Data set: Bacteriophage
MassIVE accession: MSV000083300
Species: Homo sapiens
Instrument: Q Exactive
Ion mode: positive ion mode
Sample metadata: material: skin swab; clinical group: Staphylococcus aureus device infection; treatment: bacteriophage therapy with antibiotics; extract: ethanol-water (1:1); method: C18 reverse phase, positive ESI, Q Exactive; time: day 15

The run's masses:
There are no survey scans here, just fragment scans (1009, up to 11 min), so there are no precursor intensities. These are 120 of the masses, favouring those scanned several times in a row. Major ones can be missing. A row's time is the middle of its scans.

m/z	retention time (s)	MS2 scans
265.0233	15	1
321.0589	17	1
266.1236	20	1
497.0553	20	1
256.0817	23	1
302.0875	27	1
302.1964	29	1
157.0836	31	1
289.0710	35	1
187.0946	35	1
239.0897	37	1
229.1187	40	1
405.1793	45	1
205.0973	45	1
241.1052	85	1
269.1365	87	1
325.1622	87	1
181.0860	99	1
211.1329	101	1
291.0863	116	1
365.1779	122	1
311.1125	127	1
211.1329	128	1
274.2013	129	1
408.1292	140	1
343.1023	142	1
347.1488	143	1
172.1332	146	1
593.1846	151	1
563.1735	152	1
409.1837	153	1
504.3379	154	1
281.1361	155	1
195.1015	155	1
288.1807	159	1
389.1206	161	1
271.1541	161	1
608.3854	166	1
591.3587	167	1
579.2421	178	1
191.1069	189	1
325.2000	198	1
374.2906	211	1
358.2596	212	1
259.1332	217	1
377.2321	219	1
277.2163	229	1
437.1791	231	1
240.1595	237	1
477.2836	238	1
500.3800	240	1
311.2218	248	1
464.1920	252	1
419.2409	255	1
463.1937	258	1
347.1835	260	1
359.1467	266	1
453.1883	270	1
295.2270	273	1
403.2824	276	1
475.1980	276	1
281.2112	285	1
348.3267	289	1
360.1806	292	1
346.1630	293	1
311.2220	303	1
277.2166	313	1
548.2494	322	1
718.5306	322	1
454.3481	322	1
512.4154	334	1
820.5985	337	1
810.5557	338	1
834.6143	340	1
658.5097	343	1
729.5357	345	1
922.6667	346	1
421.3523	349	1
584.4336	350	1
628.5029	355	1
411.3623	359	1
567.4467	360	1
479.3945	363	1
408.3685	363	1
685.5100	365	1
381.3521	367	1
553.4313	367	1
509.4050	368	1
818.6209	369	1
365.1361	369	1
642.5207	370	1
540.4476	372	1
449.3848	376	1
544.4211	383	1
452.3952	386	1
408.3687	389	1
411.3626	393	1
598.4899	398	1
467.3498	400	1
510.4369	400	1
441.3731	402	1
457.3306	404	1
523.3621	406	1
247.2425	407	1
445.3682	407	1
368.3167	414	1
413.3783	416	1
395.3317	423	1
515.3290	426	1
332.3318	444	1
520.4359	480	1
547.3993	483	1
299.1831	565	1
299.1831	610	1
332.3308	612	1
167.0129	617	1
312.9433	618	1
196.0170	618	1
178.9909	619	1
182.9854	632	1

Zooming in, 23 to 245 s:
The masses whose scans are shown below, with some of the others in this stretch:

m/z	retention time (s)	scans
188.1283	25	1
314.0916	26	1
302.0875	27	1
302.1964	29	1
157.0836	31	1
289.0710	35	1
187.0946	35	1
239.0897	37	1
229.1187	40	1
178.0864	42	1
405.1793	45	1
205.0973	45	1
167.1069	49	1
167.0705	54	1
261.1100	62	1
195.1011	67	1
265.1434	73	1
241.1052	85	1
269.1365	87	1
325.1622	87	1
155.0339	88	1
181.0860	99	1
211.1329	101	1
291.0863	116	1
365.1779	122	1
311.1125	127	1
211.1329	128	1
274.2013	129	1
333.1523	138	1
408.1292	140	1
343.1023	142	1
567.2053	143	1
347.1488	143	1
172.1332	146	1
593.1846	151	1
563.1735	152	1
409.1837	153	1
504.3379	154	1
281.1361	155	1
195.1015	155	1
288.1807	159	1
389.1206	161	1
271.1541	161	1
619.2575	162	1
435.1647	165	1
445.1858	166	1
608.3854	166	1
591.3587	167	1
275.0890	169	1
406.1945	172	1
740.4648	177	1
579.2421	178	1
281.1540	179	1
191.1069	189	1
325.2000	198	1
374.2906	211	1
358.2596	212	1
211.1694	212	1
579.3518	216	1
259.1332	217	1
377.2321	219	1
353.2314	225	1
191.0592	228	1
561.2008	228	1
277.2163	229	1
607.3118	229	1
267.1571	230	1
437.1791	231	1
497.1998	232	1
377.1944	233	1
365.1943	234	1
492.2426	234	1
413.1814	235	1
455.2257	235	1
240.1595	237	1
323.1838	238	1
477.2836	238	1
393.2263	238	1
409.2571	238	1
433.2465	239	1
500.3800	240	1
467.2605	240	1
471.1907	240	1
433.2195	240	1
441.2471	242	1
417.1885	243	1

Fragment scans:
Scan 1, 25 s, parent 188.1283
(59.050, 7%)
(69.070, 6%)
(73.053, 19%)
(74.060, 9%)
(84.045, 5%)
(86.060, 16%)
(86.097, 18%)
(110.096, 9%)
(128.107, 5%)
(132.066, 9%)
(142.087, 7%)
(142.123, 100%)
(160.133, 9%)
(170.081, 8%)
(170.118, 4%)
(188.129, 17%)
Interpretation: The ion is C9H18NO3+. (p = 0.99). Likely class: Carboxylic acids and derivatives.
Peak formulas, by exact mass:
59.050 = C3H7O+ (loss of C6H11NO2)
69.070 = C5H9+ (loss of C4H9NO3)
74.060 = C3H8NO+ (loss of C6H10O2)
84.045 = C4H6NO+ (loss of C5H12O2)
86.060 = C4H8NO+ (loss of C5H10O2)
86.097 = C5H12N+ (loss of C4H6O3)
110.096 = C7H12N+ (loss of C2H6O3)
128.107 = C7H14NO+ (loss of C2H4O2)
132.066 = C5H10NO3+ (loss of C4H8)
142.087 = C7H12NO2+ (loss of C2H6O)
142.123 = C8H16NO+ (loss of CH2O2)
160.133 = C8H18NO2+ (loss of CO)
188.129 = precursor
Possible structures for C9H19NO4 [M+H-H2O]+ (probability):
CC(C)CC(NC(C)C(O)O)C(=O)O, p=15%
CCC(C)C(NC(C)C(O)O)C(=O)O, p=3%
none of these, p=82%

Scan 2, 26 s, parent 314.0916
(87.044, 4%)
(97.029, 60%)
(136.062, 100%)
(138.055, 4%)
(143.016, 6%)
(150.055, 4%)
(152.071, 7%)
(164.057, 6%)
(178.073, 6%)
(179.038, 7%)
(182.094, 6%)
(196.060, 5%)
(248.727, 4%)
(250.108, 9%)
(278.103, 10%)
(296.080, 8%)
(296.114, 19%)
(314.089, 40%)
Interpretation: Formula C11H15N5O4S, ion [M+H]+. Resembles 5'-Deoxy-5'-(methylsulfinyl)adenosine (CS(=O)CC1OC(n2cnc3c(N)ncnc32)C(O)C1O) but not peak for peak; possibly an isomer. (Nucleosides, nucleotides, and analogues / 5'-deoxyribonucleosides).
Peak formulas, by exact mass:
97.029 = C5H5O2+
136.062 = C5H6N5+ (loss of C6H10O4S)
143.016 = C6H7O2S+ (loss of C5H9N5O2)
150.055 = C8H8NO2+ (loss of C3H8N4O2S)
152.071 = C8H10NO2+ (loss of C3H6N4O2S)
164.057 = C6H6N5O+ (loss of C5H10O3S)
178.073 = C7H8N5O+ (loss of C4H8O3S)
314.089 = precursor

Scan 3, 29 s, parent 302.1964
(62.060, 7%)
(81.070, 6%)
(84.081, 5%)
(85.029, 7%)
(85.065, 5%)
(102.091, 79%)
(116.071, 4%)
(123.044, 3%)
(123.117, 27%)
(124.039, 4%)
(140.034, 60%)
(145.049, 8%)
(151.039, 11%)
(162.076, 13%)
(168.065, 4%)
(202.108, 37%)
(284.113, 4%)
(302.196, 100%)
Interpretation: Ion C15H28NO5+, likely [M+H]+ of C15H27NO5; structure open. (p = 0.94).
Peak formulas, by exact mass:
62.060 = C2H8NO+
81.070 = C6H9+
84.081 = C5H10N+
85.029 = C4H5O2+
85.065 = C5H9O+
102.091 = C5H12NO+
116.071 = C5H10NO2+ (loss of C10H18O3)
123.044 = C7H7O2+
123.117 = C9H15+ (loss of C6H13NO5)
124.039 = C6H6NO2+
140.034 = C6H6NO3+
145.049 = C6H9O4+ (loss of C9H19NO)
151.039 = C8H7O3+
162.076 = C6H12NO4+ (loss of C9H16O)
202.108 = C9H16NO4+ (loss of C6H12O)
302.196 = precursor

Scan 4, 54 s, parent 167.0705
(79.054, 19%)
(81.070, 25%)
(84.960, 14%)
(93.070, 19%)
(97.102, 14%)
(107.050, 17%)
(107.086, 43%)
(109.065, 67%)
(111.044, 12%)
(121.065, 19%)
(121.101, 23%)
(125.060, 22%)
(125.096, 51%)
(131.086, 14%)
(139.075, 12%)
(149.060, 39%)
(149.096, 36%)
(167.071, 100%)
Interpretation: Ion C9H11O3+, likely [M+H]+ of C9H10O3; structure open. (p = 0.81).
Peak formulas, by exact mass:
79.054 = C6H7+ (loss of C3H4O3)
81.070 = C6H9+ (loss of C3H2O3)
93.070 = C7H9+ (loss of C2H2O3)
107.050 = C7H7O+ (loss of C2H4O2)
109.065 = C7H9O+ (loss of C2H2O2)
111.044 = C6H7O2+ (loss of C3H4O)
121.065 = C8H9O+ (loss of CH2O2)
125.060 = C7H9O2+ (loss of C2H2O)
139.075 = C8H11O2+ (loss of CO)
149.060 = C9H9O2+ (loss of H2O)
167.071 = precursor

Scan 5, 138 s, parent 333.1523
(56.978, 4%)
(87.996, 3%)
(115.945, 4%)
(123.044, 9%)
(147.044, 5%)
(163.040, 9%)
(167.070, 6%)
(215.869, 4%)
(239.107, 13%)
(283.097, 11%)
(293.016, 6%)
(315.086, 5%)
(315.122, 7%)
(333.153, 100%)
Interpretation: The ion is C13H26NaO8+. Another ion of the same compound would help confirm this.

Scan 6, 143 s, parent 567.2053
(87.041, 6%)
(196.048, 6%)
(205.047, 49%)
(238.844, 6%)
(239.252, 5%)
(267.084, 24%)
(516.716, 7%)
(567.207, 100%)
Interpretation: Ion formula probably C25H36NaO13+. (p = 0.75).
Peak formulas, by exact mass:
205.047 = C9H10NaO4+
267.084 = C11H16NaO6+
567.207 = precursor

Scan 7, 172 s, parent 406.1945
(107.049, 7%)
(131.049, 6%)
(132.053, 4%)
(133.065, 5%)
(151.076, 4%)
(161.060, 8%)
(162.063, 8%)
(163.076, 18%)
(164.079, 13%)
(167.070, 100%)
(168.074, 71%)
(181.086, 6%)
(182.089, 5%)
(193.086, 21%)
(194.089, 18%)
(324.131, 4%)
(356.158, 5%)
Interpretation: Ion formula probably C22H29O7+. The selected precursor is its M+1 isotope peak. (p = 0.85)

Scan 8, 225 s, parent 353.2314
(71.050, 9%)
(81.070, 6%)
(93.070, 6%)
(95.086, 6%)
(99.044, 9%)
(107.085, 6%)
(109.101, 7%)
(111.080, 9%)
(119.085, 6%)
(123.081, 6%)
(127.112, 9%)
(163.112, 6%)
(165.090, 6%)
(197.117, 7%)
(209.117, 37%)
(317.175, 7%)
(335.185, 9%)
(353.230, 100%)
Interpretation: Fragments with one fitting formula: 163.112 C11H15O+, 127.112 C8H15O+, 123.081 C8H11O+, 119.085 C9H11+, 111.080 C7H11O+, 109.101 C8H13+, 107.085 C8H11+, 99.044 C5H7O2+, 95.086 C7H11+, 93.070 C7H9+, 81.070 C6H9+, 71.050 C4H7O+. Ranked ion formulas (unconfirmed): C20H33O5+, score 0.20. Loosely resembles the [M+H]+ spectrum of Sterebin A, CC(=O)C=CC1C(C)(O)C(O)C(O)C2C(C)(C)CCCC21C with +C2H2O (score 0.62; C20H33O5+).

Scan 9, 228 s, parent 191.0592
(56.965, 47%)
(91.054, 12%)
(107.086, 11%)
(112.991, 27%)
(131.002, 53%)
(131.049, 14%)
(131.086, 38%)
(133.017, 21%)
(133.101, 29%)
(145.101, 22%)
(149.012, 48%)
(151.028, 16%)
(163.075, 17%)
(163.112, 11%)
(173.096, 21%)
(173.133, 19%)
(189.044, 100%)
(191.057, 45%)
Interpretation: Likely calcium adduct ion: CaC6H15O4+. (p = 0.63)

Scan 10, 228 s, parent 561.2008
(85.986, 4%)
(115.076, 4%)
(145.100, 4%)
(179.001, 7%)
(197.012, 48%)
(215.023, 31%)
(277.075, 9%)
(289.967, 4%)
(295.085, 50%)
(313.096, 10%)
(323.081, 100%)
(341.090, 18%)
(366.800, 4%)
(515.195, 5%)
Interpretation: Ranked ion formulas (unconfirmed): C25H37O12S+, score 0.11.

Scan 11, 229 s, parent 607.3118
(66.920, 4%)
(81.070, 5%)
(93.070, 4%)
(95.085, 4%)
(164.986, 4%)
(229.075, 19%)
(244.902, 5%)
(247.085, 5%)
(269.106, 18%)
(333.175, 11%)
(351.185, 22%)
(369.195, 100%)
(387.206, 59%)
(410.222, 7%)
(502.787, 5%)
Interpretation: Ion formula probably C33H43N4O7+. A better scan would help confirm this.

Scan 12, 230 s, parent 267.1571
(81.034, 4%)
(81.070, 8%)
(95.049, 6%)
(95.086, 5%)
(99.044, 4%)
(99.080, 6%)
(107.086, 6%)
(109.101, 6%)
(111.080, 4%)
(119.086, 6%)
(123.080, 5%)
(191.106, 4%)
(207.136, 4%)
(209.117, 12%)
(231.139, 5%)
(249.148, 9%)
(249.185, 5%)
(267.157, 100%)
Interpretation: Ion formula probably C13H24NaO4+. The call may need more than this one scan. (p = 0.66).
Peak formulas, by exact mass:
81.034 = C5H5O+
81.070 = C6H9+ (loss of C7H15NaO4)
95.049 = C6H7O+
95.086 = C7H11+ (loss of C6H13NaO4)
99.044 = C5H7O2+ (loss of C8H17NaO2)
99.080 = C6H11O+ (loss of C7H13NaO3)
107.086 = C8H11+
109.101 = C8H13+ (loss of C5H11NaO4)
111.080 = C7H11O+ (loss of C6H13NaO3)
119.086 = C9H11+
123.080 = C8H11O+
207.136 = C11H20NaO2+ (loss of C2H4O2)
267.157 = precursor
Possible structures for C13H24O4 [M+Na]+ (probability):
Brassylic acid, O=C(O)CCCCCCCCCCCC(=O)O, p=23%
CC(C)C(O)C1(C)CCC(C(=O)O)C(C)(C)O1, p=3%
none of these, p=74%

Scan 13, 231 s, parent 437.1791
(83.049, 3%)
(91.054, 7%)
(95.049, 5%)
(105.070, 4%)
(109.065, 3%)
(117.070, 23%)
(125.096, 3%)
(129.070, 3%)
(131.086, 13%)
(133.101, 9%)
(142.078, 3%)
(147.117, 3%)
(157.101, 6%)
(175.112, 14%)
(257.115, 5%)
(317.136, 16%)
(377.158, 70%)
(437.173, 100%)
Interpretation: Neutral losses: C2H4O2 to 377.158. Fragments with one fitting formula: 157.101 C12H13+, 133.101 C10H13+, 131.086 C10H11+, 117.070 C9H9+, 105.070 C8H9+, 95.049 C6H7O+, 91.054 C7H7+. Ranked ion formulas (unconfirmed): C20H30NaO9+, score 0.16.

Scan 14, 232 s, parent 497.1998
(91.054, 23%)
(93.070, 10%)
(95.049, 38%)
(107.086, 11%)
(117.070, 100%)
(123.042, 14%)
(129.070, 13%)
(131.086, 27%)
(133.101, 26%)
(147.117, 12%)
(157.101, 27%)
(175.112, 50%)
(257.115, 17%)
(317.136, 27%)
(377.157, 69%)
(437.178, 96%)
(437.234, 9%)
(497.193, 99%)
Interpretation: Neutral losses: C2H4O2 to 437.178, C6H12O6 to 317.136. Fragments with one fitting formula: 157.101 C12H13+, 147.117 C11H15+, 133.101 C10H13+, 131.086 C10H11+, 129.070 C10H9+, 117.070 C9H9+, 107.086 C8H11+, 95.049 C6H7O+, 93.070 C7H9+, 91.054 C7H7+. Ranked ion formulas (unconfirmed): C17H38O14P+, score 0.37; C22H34NaO11+, score 0.33; C28H33O6S+, score 0.27.

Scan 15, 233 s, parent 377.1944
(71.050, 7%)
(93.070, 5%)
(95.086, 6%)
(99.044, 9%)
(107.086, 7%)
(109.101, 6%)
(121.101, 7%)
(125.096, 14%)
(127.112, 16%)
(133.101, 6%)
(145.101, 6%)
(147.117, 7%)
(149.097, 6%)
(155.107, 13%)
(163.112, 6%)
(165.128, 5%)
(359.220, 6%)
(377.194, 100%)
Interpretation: [M+Na]+ of C19H30O6; a weak lead is CC(=O)OC1C(O)C(C)(O)C(C=CC(=O)O)C2(C)CCCC(C)(C)C12 or something close to it. A better scan would help confirm this. (p = 0.59).
Peak formulas, by exact mass:
71.050 = C4H7O+
93.070 = C7H9+
95.086 = C7H11+
99.044 = C5H7O2+
107.086 = C8H11+
109.101 = C8H13+
121.101 = C9H13+
125.096 = C8H13O+
127.112 = C8H15O+
133.101 = C10H13+
145.101 = C11H13+
147.117 = C11H15+
149.097 = C10H13O+
155.107 = C9H15O2+
163.112 = C11H15O+
165.128 = C11H17O+
377.194 = precursor
Possible structures for C19H30O6 [M+Na]+ (probability):
CC(=O)OC1C(O)C(C)(O)C(C=CC(=O)O)C2(C)CCCC(C)(C)C12, p=35%
none of these, p=65%

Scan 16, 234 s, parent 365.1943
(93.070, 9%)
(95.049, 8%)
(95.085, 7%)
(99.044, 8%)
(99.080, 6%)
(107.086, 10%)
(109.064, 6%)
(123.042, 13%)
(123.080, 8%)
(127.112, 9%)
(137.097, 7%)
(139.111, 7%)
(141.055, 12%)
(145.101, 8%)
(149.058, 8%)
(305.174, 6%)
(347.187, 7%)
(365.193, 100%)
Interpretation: Ion formula probably C18H30NaO6+. A better scan would help confirm this. (p = 0.80).
Peak formulas, by exact mass:
93.070 = C7H9+
95.049 = C6H7O+
95.085 = C7H11+
99.044 = C5H7O2+
99.080 = C6H11O+
107.086 = C8H11+
109.064 = C7H9O+
123.042 = C5H8NaO2+
123.080 = C8H11O+
127.112 = C8H15O+
137.097 = C9H13O+
139.111 = C9H15O+
141.055 = C7H9O3+
145.101 = C11H13+
149.058 = C7H10NaO2+
305.174 = C18H25O4+
365.193 = precursor

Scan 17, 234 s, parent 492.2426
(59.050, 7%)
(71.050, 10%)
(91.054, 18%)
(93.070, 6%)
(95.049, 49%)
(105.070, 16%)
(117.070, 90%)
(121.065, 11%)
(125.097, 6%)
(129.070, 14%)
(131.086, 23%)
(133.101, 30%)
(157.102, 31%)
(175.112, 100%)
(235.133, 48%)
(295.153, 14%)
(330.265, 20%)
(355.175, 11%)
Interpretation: Ion C22H38NO11+, likely [M+NH4]+ of C22H34O11; structure open. (p = 0.89).
Peak formulas, by exact mass:
59.050 = C3H7O+
71.050 = C4H7O+
91.054 = C7H7+
93.070 = C7H9+
95.049 = C6H7O+
105.070 = C8H9+
117.070 = C9H9+
121.065 = C8H9O+
125.097 = C8H13O+
129.070 = C10H9+
131.086 = C10H11+
133.101 = C10H13+
157.102 = C12H13+
175.112 = C12H15O+
235.133 = C14H19O3+
295.153 = C16H23O5+ (loss of C6H15NO6)
330.265 = C18H36NO4+ (loss of C4H2O7)
355.175 = C18H27O7+ (loss of C4H11NO4)

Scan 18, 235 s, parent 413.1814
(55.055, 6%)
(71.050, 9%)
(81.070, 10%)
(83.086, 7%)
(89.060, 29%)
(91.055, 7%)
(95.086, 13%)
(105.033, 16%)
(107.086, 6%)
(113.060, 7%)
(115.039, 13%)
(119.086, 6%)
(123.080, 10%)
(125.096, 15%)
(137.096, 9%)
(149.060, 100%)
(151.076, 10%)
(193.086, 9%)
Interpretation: Ion C20H29O9+, likely [M+H]+ of C20H28O9; structure open. (p = 0.78). Likely class: Benzene and substituted derivatives.
Peak formulas, by exact mass:
55.055 = C4H7+
71.050 = C4H7O+
81.070 = C6H9+
83.086 = C6H11+
89.060 = C4H9O2+
91.055 = C7H7+
95.086 = C7H11+
105.033 = C7H5O+
107.086 = C8H11+
113.060 = C6H9O2+
115.039 = C5H7O3+
119.086 = C9H11+
123.080 = C8H11O+
125.096 = C8H13O+
137.096 = C9H13O+
149.060 = C9H9O2+
151.076 = C9H11O2+
193.086 = C11H13O3+

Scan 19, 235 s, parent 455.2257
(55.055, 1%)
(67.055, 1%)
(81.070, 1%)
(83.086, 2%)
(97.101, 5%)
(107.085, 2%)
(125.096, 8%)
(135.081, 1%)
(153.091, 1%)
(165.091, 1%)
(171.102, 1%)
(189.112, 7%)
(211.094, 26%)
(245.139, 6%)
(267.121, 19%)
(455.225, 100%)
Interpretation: Ion formula probably C21H36NaO9+.
Peak formulas, by exact mass:
67.055 = C5H7+
83.086 = C6H11+
97.101 = C7H13+
107.085 = C8H11+
125.096 = C8H13O+
135.081 = C9H11O+
165.091 = C10H13O2+
171.102 = C9H15O3+
189.112 = C9H17O4+
211.094 = C9H16NaO4+
245.139 = C12H21O5+
267.121 = C12H20NaO5+ (loss of C9H16O4)
455.225 = precursor

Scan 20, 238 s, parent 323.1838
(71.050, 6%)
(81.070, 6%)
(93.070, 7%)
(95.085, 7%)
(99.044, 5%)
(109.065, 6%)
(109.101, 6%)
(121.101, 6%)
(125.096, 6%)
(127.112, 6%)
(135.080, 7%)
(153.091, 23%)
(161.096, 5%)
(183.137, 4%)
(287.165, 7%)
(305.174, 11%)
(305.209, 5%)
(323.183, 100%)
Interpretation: Neutral losses: H2O to 305.174. Fragments with one fitting formula: 135.080 C9H11O+, 127.112 C8H15O+, 125.096 C8H13O+, 121.101 C9H13+, 109.101 C8H13+, 109.065 C7H9O+, 99.044 C5H7O2+, 95.085 C7H11+, 93.070 C7H9+, 81.070 C6H9+, 71.050 C4H7O+.

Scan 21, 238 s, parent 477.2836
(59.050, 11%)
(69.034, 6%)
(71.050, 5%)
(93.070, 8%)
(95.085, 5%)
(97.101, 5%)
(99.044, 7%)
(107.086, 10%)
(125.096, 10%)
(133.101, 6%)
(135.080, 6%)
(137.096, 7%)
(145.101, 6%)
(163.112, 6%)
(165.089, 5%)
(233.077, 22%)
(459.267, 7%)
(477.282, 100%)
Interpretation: Fragments with one fitting formula: 163.112 C11H15O+, 145.101 C11H13+, 137.096 C9H13O+, 135.080 C9H11O+, 125.096 C8H13O+, 107.086 C8H11+, 99.044 C5H7O2+, 97.101 C7H13+, 95.085 C7H11+, 93.070 C7H9+, 71.050 C4H7O+, 69.034 C4H5O+, 59.050 C3H7O+.

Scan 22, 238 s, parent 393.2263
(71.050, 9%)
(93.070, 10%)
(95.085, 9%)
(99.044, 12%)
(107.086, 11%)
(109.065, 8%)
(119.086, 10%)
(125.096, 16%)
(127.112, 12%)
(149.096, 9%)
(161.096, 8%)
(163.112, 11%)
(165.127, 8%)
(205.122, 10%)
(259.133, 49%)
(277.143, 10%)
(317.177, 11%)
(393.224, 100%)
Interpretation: Ion formula probably C20H34NaO6+. Another ion of the same compound would help confirm this. (p = 0.50).
Peak formulas, by exact mass:
71.050 = C4H7O+
93.070 = C7H9+
95.085 = C7H11+
99.044 = C5H7O2+
107.086 = C8H11+
109.065 = C7H9O+
119.086 = C9H11+
125.096 = C8H13O+
127.112 = C8H15O+
149.096 = C10H13O+
161.096 = C11H13O+
163.112 = C11H15O+
165.127 = C11H17O+
205.122 = C13H17O2+
393.224 = precursor

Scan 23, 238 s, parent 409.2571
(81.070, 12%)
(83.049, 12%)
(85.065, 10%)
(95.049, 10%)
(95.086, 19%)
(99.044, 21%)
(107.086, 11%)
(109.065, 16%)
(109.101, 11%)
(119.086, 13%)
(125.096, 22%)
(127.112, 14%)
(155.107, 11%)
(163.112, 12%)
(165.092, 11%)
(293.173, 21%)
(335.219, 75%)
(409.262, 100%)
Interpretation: Fragments with one fitting formula: 163.112 C11H15O+, 155.107 C9H15O2+, 127.112 C8H15O+, 125.096 C8H13O+, 119.086 C9H11+, 109.101 C8H13+, 109.065 C7H9O+, 107.086 C8H11+, 99.044 C5H7O2+, 95.086 C7H11+, 95.049 C6H7O+, 85.065 C5H9O+, 83.049 C5H7O+, 81.070 C6H9+. Ranked ion formulas (unconfirmed): C21H36F3O4+, score 0.10.

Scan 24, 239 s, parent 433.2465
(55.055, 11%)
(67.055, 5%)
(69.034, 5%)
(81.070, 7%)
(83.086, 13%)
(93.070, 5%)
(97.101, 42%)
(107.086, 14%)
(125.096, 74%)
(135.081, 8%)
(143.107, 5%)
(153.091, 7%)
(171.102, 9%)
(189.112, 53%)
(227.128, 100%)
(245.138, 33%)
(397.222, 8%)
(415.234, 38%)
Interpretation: Likely magnesium adduct ion: MgC18H39N3O5S+. (p = 0.54)

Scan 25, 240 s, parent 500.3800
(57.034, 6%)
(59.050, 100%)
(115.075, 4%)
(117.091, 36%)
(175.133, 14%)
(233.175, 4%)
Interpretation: Likely PPG (8), CC(O)COC(C)COC(C)COC(C)COC(C)COC(C)COC(C)COC(C)CO (C24H50O9, [M+NH4]+). (p = 0.72). Likely class: Organooxygen compounds.
Peak formulas, by exact mass:
57.034 = C3H5O+
59.050 = C3H7O+
117.091 = C6H13O2+
175.133 = C9H19O3+
Possible structures for C24H50O9 [M+NH4]+ (probability):
PPG (8), CC(O)COC(C)COC(C)COC(C)COC(C)COC(C)COC(C)COC(C)CO, p=72%
CC(O)COC(C)COC(C)COC(C)COCC(C)OCC(C)OCC(C)OCC(C)O, p=6%
none of these, p=22%

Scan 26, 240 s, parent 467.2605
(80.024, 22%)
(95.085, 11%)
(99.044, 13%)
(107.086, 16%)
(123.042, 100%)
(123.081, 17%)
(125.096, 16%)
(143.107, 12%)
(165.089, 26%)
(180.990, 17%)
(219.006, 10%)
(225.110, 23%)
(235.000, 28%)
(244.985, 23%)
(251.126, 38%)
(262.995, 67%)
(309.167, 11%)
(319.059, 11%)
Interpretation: Fragments with one fitting formula: 143.107 C8H15O2+, 125.096 C8H13O+, 123.081 C8H11O+, 107.086 C8H11+, 99.044 C5H7O2+, 95.085 C7H11+.

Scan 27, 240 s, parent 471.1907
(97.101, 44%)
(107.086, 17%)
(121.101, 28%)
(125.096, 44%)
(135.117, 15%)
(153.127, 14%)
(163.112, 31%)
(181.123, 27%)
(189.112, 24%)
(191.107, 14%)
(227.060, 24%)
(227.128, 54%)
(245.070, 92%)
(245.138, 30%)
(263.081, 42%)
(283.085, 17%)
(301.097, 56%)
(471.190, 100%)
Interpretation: Fragments with one fitting formula: 163.112 C11H15O+, 153.127 C10H17O+, 135.117 C10H15+, 125.096 C8H13O+, 121.101 C9H13+, 107.086 C8H11+, 97.101 C7H13+. Ranked ion formulas (unconfirmed): C19H37O9P2+, score 0.25.

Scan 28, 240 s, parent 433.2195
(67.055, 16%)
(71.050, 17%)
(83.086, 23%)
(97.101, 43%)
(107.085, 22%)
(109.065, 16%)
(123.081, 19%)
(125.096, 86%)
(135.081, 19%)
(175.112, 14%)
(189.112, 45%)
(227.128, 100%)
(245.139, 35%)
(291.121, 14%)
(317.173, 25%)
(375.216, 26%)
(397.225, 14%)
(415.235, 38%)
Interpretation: Fragments with one fitting formula: 135.081 C9H11O+, 125.096 C8H13O+, 123.081 C8H11O+, 109.065 C7H9O+, 107.085 C8H11+, 97.101 C7H13+, 83.086 C6H11+, 71.050 C4H7O+, 67.055 C5H7+. Ranked ion formulas (unconfirmed): C22H34NaO7+, score 0.13.

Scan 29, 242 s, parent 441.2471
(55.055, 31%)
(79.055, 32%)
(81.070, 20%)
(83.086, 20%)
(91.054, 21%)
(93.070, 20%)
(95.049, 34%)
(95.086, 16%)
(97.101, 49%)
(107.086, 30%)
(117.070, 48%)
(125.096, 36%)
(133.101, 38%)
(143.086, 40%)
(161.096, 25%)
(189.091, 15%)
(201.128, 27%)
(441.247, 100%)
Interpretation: Ion formula probably C21H38NaO8+. Another ion of the same compound would help confirm this. (p = 0.56).
Peak formulas, by exact mass:
55.055 = C4H7+
79.055 = C6H7+
81.070 = C6H9+
83.086 = C6H11+
91.054 = C7H7+
93.070 = C7H9+
95.049 = C6H7O+
95.086 = C7H11+
97.101 = C7H13+
107.086 = C8H11+
117.070 = C9H9+
125.096 = C8H13O+
133.101 = C10H13+
143.086 = C11H11+
161.096 = C11H13O+
189.091 = C12H13O2+
201.128 = C14H17O+
441.247 = precursor

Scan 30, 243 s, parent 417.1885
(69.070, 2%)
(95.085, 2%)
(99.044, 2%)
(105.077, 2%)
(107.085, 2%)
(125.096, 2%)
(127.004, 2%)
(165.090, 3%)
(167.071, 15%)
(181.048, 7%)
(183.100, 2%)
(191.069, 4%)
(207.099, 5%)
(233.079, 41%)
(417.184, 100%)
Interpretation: Fragments with one fitting formula: 167.071 C9H11O3+, 125.096 C8H13O+, 107.085 C8H11+, 69.070 C5H9+.

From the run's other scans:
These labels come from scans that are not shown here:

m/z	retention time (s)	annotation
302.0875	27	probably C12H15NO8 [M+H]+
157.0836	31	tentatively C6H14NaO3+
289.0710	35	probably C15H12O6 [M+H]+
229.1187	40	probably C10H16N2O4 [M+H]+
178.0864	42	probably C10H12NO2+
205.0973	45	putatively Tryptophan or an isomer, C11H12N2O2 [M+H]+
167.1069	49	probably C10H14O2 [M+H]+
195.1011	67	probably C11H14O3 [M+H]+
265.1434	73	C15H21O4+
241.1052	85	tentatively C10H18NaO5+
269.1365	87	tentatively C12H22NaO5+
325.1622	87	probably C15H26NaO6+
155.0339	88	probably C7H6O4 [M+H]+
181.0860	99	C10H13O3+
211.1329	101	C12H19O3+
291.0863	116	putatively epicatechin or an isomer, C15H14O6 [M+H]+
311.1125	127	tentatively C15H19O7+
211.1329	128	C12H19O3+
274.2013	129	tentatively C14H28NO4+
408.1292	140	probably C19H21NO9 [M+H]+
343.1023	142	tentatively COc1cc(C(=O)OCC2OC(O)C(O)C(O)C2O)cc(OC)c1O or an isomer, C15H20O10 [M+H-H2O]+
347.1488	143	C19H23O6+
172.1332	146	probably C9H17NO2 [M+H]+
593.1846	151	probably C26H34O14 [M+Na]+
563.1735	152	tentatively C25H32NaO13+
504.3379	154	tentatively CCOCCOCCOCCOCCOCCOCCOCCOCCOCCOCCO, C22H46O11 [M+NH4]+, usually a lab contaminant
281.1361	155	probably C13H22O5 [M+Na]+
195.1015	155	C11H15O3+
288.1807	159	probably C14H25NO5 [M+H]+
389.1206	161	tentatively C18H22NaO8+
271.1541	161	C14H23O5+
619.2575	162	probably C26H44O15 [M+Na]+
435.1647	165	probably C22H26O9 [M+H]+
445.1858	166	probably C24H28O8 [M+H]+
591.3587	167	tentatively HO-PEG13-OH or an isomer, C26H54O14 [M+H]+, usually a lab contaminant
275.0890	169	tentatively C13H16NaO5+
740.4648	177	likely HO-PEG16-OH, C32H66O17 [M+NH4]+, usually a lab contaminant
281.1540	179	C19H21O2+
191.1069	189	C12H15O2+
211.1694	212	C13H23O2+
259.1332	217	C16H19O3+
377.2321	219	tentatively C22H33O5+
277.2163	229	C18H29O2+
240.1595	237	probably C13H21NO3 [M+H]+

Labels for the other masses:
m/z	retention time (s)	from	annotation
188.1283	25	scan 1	C9H18NO3+
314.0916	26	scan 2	tentatively 5'-Deoxy-5'-(methylsulfinyl)adenosine or an isomer, C11H15N5O4S [M+H]+
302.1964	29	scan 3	probably C15H27NO5 [M+H]+
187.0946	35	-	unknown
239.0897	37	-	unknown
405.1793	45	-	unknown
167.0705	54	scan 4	probably C9H10O3 [M+H]+
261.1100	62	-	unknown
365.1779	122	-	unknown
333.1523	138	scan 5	probably C13H26NaO8+
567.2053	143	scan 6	tentatively C25H36NaO13+
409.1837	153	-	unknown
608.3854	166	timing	probably [M+NH4]+ of the molecule that gives 591.3587 (tentatively HO-PEG13-OH or an isomer), usually a lab contaminant
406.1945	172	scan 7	perhaps an isotope peak of C22H29O7+
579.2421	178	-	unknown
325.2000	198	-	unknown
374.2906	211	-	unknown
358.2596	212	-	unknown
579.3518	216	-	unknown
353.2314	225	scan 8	unknown
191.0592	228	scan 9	probably a calcium adduct ion
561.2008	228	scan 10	unknown
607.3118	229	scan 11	tentatively C33H43N4O7+
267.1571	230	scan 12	tentatively C13H24NaO4+
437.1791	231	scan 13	unknown
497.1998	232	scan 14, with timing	probably [M+Na]+ of the molecule that gives 492.2426 (C22H34O11)
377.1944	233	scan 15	tentatively CC(=O)OC1C(O)C(C)(O)C(C=CC(=O)O)C2(C)CCCC(C)(C)C12 or an isomer, C19H30O6 [M+Na]+
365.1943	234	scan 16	tentatively C18H30NaO6+
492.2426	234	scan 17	probably C22H34O11 [M+NH4]+
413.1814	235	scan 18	probably C20H28O9 [M+H]+
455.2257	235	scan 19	tentatively C21H36NaO9+
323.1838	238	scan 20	unknown
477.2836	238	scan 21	unknown
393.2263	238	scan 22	tentatively C20H34NaO6+
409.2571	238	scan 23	unknown
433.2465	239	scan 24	probably a magnesium adduct ion
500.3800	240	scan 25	likely PPG (8), C24H50O9 [M+NH4]+, usually a lab contaminant
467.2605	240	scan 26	unknown
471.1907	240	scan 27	unknown
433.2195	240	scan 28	unknown
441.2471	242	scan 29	tentatively C21H38NaO8+
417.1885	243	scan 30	unknown

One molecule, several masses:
- At 167 s, 2 masses probably come from one molecule, tentatively HO-PEG13-OH or an isomer (C26H54O14), usually a lab contaminant: 591.3587 [M+H]+ and 608.3854 [M+NH4]+.
- At 234 s, 2 masses probably come from one molecule, C22H34O11: 492.2426 [M+NH4]+ and 497.1998 [M+Na]+.